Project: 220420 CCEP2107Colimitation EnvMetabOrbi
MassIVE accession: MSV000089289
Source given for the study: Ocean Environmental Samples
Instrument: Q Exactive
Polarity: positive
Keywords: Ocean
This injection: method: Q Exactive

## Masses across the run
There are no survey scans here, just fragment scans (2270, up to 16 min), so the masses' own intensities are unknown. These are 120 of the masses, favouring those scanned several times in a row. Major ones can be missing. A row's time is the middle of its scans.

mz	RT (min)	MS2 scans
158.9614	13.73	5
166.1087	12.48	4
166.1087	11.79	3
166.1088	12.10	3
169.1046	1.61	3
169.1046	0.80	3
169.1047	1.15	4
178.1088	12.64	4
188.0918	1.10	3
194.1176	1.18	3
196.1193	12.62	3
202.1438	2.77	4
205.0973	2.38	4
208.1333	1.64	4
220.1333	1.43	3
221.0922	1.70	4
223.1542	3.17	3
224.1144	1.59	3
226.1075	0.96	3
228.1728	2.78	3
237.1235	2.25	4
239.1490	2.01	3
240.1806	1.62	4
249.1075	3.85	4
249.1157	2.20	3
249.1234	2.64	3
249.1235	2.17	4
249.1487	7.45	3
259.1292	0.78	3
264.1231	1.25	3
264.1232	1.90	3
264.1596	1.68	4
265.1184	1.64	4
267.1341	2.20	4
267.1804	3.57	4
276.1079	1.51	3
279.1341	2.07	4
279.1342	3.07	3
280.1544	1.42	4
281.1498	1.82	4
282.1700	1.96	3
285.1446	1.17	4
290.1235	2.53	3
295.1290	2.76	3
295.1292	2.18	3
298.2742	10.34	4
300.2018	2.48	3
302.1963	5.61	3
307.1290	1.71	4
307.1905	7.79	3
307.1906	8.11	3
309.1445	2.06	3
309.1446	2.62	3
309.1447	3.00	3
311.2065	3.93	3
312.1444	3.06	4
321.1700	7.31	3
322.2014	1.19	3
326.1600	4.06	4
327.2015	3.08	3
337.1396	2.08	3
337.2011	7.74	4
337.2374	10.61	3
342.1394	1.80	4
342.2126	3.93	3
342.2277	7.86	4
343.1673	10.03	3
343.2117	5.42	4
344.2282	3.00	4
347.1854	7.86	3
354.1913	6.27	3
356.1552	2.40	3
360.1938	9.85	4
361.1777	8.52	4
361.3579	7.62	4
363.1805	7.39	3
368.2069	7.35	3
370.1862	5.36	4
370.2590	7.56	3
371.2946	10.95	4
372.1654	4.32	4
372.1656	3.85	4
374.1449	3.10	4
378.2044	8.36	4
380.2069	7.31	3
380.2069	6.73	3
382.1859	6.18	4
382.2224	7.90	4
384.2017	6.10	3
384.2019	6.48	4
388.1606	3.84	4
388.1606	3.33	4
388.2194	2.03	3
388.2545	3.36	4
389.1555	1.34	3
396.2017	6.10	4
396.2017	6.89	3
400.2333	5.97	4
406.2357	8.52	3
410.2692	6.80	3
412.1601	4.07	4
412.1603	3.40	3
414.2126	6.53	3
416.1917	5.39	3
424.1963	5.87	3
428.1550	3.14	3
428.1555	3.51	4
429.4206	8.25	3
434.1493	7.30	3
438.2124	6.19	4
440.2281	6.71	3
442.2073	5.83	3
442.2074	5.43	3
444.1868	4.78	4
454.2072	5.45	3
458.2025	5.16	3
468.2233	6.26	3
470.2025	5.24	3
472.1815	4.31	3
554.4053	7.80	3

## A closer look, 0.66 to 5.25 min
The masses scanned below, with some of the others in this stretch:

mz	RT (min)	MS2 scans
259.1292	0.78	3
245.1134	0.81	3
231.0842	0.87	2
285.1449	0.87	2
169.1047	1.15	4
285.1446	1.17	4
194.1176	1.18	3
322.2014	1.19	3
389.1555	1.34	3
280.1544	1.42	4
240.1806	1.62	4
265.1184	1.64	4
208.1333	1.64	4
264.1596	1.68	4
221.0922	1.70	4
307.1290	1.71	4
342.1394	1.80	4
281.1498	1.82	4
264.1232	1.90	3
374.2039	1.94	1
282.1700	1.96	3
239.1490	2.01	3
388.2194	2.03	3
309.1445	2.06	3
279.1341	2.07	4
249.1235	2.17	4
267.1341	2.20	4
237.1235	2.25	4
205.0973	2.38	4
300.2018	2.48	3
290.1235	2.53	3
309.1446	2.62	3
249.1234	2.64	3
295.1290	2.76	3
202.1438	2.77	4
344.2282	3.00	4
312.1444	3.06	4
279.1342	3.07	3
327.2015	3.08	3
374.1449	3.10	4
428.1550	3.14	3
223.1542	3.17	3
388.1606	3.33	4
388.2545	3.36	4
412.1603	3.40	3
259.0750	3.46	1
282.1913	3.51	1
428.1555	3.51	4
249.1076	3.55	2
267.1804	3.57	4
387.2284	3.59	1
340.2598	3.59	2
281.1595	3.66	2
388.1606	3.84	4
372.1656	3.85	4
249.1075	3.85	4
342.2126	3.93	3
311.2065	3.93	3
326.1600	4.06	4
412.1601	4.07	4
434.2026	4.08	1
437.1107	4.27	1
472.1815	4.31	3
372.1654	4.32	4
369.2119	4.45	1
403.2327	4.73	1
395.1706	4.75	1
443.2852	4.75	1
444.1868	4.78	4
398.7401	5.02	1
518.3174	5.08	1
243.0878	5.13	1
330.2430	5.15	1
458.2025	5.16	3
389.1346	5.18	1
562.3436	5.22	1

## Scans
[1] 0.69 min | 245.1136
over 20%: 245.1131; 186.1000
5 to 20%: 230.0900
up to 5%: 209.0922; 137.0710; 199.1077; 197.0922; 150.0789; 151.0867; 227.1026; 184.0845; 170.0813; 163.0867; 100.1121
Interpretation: [M+H]+ of C10H16N2O5, probably Palythine, COC1=C(NCC(=O)O)CC(O)(CO)CC1=N. Class: Carboxylic acids and derivatives.
Chance of each structure for C10H16N2O5 [M+H]+:
Palythine, COC1=C(NCC(=O)O)CC(O)(CO)CC1=N, p=0.79
other, p=0.21
Peak formulas, by exact mass:
137.0710 = C7H9N2O+
151.0867 = C8H11N2O+
197.0922 = C9H13N2O3+
199.1077 = C9H15N2O3+
209.0922 = C10H13N2O3+
227.1026 = C10H15N2O4+
230.0900 = C9H14N2O5+•
245.1131 = C10H17N2O5+ precursor

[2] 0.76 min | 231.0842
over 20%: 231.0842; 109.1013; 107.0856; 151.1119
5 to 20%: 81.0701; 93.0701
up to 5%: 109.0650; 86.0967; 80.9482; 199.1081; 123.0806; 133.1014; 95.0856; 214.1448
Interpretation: Ion C8H16NaO6+, likely [M+Na]+ of C8H16O6; structure open. This scan alone may not settle the call.
Peak formulas, by exact mass:
81.0701 = C6H9+
93.0701 = C7H9+
109.0650 = C7H9O+
231.0842 = C8H16NaO6+ precursor

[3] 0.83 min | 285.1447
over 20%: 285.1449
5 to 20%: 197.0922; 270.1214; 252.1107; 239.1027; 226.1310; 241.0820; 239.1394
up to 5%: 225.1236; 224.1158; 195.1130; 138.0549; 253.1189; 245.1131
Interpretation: [M+H]+ of C13H20N2O5, probably Palythene, CC=CNC1=C(OC)C(=NCC(=O)O)CC(O)(CO)C1. Class: Carboxylic acids and derivatives.
Chance of each structure for C13H20N2O5 [M+H]+:
Palythene, CC=CNC1=C(OC)C(=NCC(=O)O)CC(O)(CO)C1, p=0.76
other, p=0.24
Peak formulas, by exact mass:
138.0549 = C7H8NO2+
195.1130 = C10H15N2O2+
197.0922 = C9H13N2O3+
224.1158 = C11H16N2O3+•
225.1236 = C11H17N2O3+ (*N=C1CC(O)(CO)CC(NC=CC)=C1OC)
226.1310 = C11H18N2O3+•
239.1027 = C11H15N2O4+
239.1394 = C12H19N2O3+
241.0820 = C10H13N2O5+
245.1131 = C10H17N2O5+
252.1107 = C12H16N2O4+•
253.1189 = C12H17N2O4+
270.1214 = C12H18N2O5+•
285.1449 = C13H21N2O5+ precursor

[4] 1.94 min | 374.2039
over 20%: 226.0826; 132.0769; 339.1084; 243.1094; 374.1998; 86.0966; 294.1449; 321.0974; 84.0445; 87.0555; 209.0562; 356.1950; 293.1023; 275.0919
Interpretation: Low-mass fragments fit 87.0555 C3H7N2O+, 86.0966 C5H12N+, 84.0445 C4H6NO+. Often a marker: 86.0966 (leucine or isoleucine immonium), 84.0445 (glutamate or glutamine fragment); isomers are possible. No confident formula. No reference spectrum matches.

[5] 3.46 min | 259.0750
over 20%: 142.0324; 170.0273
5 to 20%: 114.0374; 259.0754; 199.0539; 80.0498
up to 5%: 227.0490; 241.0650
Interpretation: Ion C10H15N2O4S+, likely [M+H]+ of C10H14N2O4S; structure open.
Peak formulas, by exact mass:
80.0498 = C5H6N+
114.0374 = C5H8NS+
142.0324 = C6H8NOS+
170.0273 = C7H8NO2S+
199.0539 = C8H11N2O2S+
227.0490 = C9H11N2O3S+
259.0754 = C10H15N2O4S+ precursor

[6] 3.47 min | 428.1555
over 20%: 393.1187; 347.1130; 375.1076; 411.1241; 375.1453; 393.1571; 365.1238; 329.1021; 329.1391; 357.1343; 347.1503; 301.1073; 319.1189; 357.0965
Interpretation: Ion C19H26NO10+, likely [M+NH4]+ of C19H22O10; structure open.
Peak formulas, by exact mass:
301.1073 = C17H17O5+
319.1189 = C17H19O6+
329.1021 = C18H17O6+
347.1130 = C18H19O7+
357.0965 = C19H17O7+
365.1238 = C18H21O8+
375.1076 = C19H19O8+
393.1187 = C19H21O9+

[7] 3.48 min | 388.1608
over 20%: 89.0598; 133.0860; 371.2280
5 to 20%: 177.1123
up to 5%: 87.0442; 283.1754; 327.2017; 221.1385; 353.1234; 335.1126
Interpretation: Ion C17H26NO9+, likely [M+NH4]+ of C17H22O9; structure open.
Peak formulas, by exact mass:
87.0442 = C4H7O2+
89.0598 = C4H9O2+
177.1123 = C8H17O4+

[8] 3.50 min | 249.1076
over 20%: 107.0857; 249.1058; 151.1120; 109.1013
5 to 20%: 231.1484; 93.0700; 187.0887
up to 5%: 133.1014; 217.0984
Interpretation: Low-mass fragments fit 109.1013 C8H13+, 107.0857 C8H11+, 93.0700 C7H9+. No confident formula. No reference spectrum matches.

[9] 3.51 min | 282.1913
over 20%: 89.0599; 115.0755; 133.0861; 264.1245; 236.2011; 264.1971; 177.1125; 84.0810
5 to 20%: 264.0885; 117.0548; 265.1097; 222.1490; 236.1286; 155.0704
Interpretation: The ion is C12H28NO6+.
Peak formulas, by exact mass:
89.0599 = C4H9O2+
115.0755 = C6H11O2+
117.0548 = C5H9O3+
155.0704 = C8H11O3+
177.1125 = C8H17O4+

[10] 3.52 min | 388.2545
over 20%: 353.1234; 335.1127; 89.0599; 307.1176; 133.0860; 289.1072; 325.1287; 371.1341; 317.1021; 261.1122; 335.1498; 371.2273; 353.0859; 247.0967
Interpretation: The ion is C16H38NO9+. Much of the strong signal is not assigned to this ion.

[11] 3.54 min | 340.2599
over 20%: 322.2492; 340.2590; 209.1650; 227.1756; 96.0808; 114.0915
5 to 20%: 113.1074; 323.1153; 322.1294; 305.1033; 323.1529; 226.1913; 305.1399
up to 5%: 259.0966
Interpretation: [M+H]+ of C18H33N3O3; best candidate, uncertain: O=C1CCCCCNC(=O)CCCCCNC(=O)CCCCCN1. Class: Lactams.
Chance of each structure:
O=C1CCCCCNC(=O)CCCCCNC(=O)CCCCCN1 as [M+H]+, p=0.68
6-[6-(6-aminohexanoylamino)hexanoylamino]hexanoic acid, NCCCCCC(=O)NCCCCCC(=O)NCCCCCC(=O)O as [M+H-H2O]+, p=0.03
other, p=0.29
Peak formulas, by exact mass:
96.0808 = C6H10N+
113.1074 = C6H13N2+
114.0915 = C6H12NO+
209.1650 = C12H21N2O+
226.1913 = C12H24N3O+
227.1756 = C12H23N2O2+
322.2492 = C18H32N3O2+
340.2590 = C18H34N3O3+ precursor

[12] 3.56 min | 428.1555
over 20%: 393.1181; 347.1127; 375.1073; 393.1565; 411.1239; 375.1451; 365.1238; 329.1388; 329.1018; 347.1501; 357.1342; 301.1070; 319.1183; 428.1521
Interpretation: Ion C19H26NO10+, likely [M+NH4]+ of C19H22O10; structure open.
Peak formulas, by exact mass:
301.1070 = C17H17O5+
319.1183 = C17H19O6+
329.1018 = C18H17O6+
347.1127 = C18H19O7+
365.1238 = C18H21O8+
375.1073 = C19H19O8+
393.1181 = C19H21O9+
428.1521 = C19H26NO10+ precursor

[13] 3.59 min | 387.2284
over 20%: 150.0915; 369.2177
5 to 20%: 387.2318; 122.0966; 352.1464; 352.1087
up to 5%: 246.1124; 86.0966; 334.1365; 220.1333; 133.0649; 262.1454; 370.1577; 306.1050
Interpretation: Ion C22H31N2O4+, likely [M+H]+ of C22H30N2O4; structure open.
Peak formulas, by exact mass:
86.0966 = C5H12N+
122.0966 = C8H12N+
150.0915 = C9H12NO+
246.1124 = C14H16NO3+
369.2177 = C22H29N2O3+
387.2318 = C22H31N2O4+ precursor

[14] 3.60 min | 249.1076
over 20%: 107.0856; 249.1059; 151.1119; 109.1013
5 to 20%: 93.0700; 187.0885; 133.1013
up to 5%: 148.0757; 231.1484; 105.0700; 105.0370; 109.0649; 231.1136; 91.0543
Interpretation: Low-mass fragments fit 109.1013 C8H13+, 107.0856 C8H11+, 93.0700 C7H9+. No confident formula. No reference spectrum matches.

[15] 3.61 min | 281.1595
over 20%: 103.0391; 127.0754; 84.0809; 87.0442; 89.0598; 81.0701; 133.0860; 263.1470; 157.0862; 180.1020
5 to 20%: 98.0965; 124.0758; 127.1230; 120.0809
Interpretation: Low-mass fragments fit 127.1230 C7H15N2+, 124.0758 C7H10NO+, 120.0809 C8H10N+, 103.0391 C4H7O3+, 98.0965 C6H12N+, 89.0598 C4H9O2+, 87.0442 C4H7O2+, 84.0809 C5H10N+, 81.0701 C6H9+. Often a marker: 89.0598 (polyethylene glycol unit), 84.0809 (lysine or pipecolate immonium); isomers are possible. No confident formula. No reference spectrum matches.

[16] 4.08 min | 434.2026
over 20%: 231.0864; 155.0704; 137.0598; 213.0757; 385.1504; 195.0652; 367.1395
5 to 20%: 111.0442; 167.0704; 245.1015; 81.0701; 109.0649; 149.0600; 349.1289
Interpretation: Ion C19H32NO10+, likely [M+NH4]+ of C19H28O10; structure open.
Peak formulas, by exact mass:
81.0701 = C6H9+
109.0649 = C7H9O+
111.0442 = C6H7O2+
137.0598 = C8H9O2+
149.0600 = C9H9O2+
155.0704 = C8H11O3+
167.0704 = C9H11O3+
195.0652 = C10H11O4+
213.0757 = C10H13O5+
231.0864 = C10H15O6+
245.1015 = C11H17O6+
349.1289 = C18H21O7+
367.1395 = C18H23O8+
385.1504 = C18H25O9+

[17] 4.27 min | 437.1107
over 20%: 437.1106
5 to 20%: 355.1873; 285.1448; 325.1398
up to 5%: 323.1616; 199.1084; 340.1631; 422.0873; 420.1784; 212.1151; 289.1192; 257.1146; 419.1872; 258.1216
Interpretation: No confident formula. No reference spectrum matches.

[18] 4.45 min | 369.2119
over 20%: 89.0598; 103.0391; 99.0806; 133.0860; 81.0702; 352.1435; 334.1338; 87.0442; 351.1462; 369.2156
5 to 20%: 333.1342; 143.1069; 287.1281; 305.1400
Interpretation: Ion C16H33O9+, likely [M+H]+ of C16H32O9; structure open.
Peak formulas, by exact mass:
81.0702 = C6H9+
87.0442 = C4H7O2+
89.0598 = C4H9O2+
99.0806 = C6H11O+
103.0391 = C4H7O3+
143.1069 = C8H15O2+
369.2156 = C16H33O9+ precursor

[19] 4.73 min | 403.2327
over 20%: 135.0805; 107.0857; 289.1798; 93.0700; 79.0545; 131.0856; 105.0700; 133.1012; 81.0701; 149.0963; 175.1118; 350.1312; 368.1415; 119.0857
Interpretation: Ion C20H35O8+, likely [M+H]+ of C20H34O8; structure open.
Peak formulas, by exact mass:
79.0545 = C6H7+
81.0701 = C6H9+
93.0700 = C7H9+
105.0700 = C8H9+
107.0857 = C8H11+
119.0857 = C9H11+
131.0856 = C10H11+
135.0805 = C9H11O+
149.0963 = C10H13O+
175.1118 = C12H15O+
289.1798 = C18H25O3+

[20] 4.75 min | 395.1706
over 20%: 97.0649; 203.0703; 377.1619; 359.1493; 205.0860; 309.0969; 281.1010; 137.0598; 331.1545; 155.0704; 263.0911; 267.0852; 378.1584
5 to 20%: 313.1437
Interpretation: Ion C20H27O8+, likely [M+H]+ of C20H26O8; structure open.
Peak formulas, by exact mass:
97.0649 = C6H9O+
137.0598 = C8H9O2+
155.0704 = C8H11O3+
203.0703 = C12H11O3+
205.0860 = C12H13O3+
263.0911 = C14H15O5+
309.0969 = C15H17O7+
313.1437 = C19H21O4+
331.1545 = C19H23O5+
359.1493 = C20H23O6+

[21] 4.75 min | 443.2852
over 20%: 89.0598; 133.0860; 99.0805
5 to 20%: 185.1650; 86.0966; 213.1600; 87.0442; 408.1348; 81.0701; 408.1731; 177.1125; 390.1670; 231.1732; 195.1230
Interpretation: Low-mass fragments fit 99.0805 C6H11O+, 89.0598 C4H9O2+, 87.0442 C4H7O2+, 86.0966 C5H12N+, 81.0701 C6H9+. Often a marker: 89.0598 (polyethylene glycol unit), 86.0966 (leucine or isoleucine immonium); isomers are possible. No confident formula. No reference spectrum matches.

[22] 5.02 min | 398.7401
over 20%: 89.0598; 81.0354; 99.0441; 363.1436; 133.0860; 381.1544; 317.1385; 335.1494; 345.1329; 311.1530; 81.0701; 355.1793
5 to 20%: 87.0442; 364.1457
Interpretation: Low-mass fragments fit 99.0441 C5H7O2+, 89.0598 C4H9O2+, 87.0442 C4H7O2+, 81.0701 C6H9+. Often a marker: 89.0598 (polyethylene glycol unit); isomers are possible. No confident formula. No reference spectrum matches.

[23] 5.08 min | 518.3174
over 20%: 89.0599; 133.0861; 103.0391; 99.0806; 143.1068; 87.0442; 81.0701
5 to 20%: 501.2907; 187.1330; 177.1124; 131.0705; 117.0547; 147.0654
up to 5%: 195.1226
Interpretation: Ion C22H48NO12+, likely [M+NH4]+ of C22H44O12; structure open.
Peak formulas, by exact mass:
81.0701 = C6H9+
87.0442 = C4H7O2+
89.0599 = C4H9O2+
99.0806 = C6H11O+
103.0391 = C4H7O3+
117.0547 = C5H9O3+
131.0705 = C6H11O3+
143.1068 = C8H15O2+
147.0654 = C6H11O4+
177.1124 = C8H17O4+
187.1330 = C10H19O3+
195.1226 = C8H19O5+
501.2907 = C22H45O12+

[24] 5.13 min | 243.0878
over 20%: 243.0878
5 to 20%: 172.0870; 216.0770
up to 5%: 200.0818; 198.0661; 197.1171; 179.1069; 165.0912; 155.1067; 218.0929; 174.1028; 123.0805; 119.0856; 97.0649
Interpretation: [M+H]+ of C12H10N4O2: lumichrome, Cc1cc2nc3[nH]c(=O)[nH]c(=O)c3nc2cc1C. Class: Pteridines and derivatives.
Chance of each structure for C12H10N4O2 [M+H]+:
lumichrome, Cc1cc2nc3[nH]c(=O)[nH]c(=O)c3nc2cc1C, p=0.91
other, p=0.09
Peak formulas, by exact mass:
119.0856 = C9H11+
172.0870 = C10H10N3+
198.0661 = C11H8N3O+
200.0818 = C11H10N3O+
216.0770 = C11H10N3O2+
243.0878 = C12H11N4O2+ precursor

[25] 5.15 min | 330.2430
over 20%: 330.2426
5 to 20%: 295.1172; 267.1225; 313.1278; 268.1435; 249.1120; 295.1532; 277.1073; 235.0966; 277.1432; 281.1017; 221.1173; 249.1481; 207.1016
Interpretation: No confident formula. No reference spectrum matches.

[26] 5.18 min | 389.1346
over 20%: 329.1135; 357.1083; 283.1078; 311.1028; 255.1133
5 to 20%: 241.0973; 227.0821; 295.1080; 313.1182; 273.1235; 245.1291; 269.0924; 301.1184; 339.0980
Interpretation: Ion C19H21N2O7+, likely [M+H]+ of C19H20N2O7; structure open.
Peak formulas, by exact mass:
227.0821 = C13H11N2O2+
241.0973 = C14H13N2O2+
245.1291 = C14H17N2O2+
255.1133 = C15H15N2O2+
269.0924 = C15H13N2O3+
273.1235 = C15H17N2O3+
283.1078 = C16H15N2O3+
295.1080 = C17H15N2O3+
301.1184 = C16H17N2O4+
311.1028 = C17H15N2O4+
313.1182 = C17H17N2O4+
329.1135 = C17H17N2O5+
339.0980 = C18H15N2O5+
357.1083 = C18H17N2O6+

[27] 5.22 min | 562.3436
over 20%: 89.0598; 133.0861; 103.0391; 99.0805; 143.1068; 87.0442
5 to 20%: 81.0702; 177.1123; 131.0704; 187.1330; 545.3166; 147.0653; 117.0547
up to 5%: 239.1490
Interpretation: Ion C24H52NO13+, likely [M+NH4]+ of C24H48O13; structure open.
Peak formulas, by exact mass:
81.0702 = C6H9+
87.0442 = C4H7O2+
89.0598 = C4H9O2+
99.0805 = C6H11O+
103.0391 = C4H7O3+
117.0547 = C5H9O3+
131.0704 = C6H11O3+
143.1068 = C8H15O2+
147.0653 = C6H11O4+
177.1123 = C8H17O4+
187.1330 = C10H19O3+
239.1490 = C10H23O6+
545.3166 = C24H49O13+

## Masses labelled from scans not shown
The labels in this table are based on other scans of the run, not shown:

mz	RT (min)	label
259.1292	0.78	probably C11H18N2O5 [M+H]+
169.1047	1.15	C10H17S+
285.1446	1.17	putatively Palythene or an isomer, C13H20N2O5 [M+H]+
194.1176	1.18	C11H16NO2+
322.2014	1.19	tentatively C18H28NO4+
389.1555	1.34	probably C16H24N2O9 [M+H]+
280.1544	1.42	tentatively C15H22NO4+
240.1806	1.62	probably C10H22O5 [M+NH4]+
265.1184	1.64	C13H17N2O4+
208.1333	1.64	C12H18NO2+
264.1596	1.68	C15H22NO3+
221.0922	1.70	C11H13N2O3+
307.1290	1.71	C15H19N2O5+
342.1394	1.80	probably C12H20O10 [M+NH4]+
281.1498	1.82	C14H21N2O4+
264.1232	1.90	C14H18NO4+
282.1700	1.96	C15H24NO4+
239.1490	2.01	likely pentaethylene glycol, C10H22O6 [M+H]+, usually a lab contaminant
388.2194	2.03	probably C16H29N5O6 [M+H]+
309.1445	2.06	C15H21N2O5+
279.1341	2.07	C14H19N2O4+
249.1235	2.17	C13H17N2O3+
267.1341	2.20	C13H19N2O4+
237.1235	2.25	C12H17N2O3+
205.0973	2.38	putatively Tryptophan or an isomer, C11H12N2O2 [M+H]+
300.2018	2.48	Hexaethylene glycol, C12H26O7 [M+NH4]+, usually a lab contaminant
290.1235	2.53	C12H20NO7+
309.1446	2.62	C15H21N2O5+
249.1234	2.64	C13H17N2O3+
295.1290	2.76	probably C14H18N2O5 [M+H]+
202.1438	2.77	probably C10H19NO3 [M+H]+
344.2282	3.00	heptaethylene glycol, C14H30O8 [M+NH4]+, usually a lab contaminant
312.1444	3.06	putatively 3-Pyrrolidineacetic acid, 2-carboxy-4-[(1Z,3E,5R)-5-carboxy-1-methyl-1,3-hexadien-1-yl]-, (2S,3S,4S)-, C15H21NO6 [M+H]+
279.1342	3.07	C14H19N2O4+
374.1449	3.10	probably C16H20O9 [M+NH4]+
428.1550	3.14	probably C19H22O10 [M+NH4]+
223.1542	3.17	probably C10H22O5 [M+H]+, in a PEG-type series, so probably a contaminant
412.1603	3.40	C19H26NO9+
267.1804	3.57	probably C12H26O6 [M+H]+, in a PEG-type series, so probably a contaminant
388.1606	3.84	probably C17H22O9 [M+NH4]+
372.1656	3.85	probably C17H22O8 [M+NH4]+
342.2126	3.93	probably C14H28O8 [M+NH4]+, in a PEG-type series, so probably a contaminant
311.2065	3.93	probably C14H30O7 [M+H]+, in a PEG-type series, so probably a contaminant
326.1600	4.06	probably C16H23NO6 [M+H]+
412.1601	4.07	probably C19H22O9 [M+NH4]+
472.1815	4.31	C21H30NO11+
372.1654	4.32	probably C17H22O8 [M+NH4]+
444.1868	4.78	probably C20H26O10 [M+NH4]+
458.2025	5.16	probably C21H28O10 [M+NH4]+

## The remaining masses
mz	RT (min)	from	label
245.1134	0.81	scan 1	likely Palythine, C10H16N2O5 [M+H]+
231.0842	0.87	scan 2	probably C8H16O6 [M+Na]+
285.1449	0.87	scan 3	likely Palythene, C13H20N2O5 [M+H]+
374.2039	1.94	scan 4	unlabelled
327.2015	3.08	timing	probably [M+H]+ of the molecule that gives 344.2282 (heptaethylene glycol), usually a lab contaminant
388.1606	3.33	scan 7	probably C17H22O9 [M+NH4]+
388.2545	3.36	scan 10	probably C16H38NO9+ (the spectrum may be mixed), in a PEG-type series, so probably a contaminant
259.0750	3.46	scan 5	probably C10H14N2O4S [M+H]+
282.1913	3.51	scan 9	C12H28NO6+
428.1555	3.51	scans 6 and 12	probably C19H22O10 [M+NH4]+
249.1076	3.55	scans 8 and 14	unlabelled
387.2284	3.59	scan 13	probably C22H30N2O4 [M+H]+
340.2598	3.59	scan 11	tentatively O=C1CCCCCNC(=O)CCCCCNC(=O)CCCCCN1, C18H33N3O3 [M+H]+, usually a lab contaminant
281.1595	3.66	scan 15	unlabelled
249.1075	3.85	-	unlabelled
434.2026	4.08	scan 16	probably C19H28O10 [M+NH4]+
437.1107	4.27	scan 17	unlabelled
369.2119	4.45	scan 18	probably C16H32O9 [M+H]+
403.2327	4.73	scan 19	probably C20H34O8 [M+H]+
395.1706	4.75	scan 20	probably C20H26O8 [M+H]+
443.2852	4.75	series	probably an ethoxylated polymer, in a series with steps of C2H4O
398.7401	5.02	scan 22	unlabelled
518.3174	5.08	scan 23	probably C22H44O12 [M+NH4]+, in a PEG-type series, so probably a contaminant
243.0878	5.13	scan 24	lumichrome, C12H10N4O2 [M+H]+
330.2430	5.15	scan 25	unlabelled
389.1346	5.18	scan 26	probably C19H20N2O7 [M+H]+
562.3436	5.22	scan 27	probably C24H48O13 [M+NH4]+, in a PEG-type series, so probably a contaminant

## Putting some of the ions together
- At 3.00 min, 2 masses probably come from one molecule, heptaethylene glycol (C14H30O8), usually a lab contaminant: 344.2282 [M+NH4]+ and 327.2015 [M+H]+.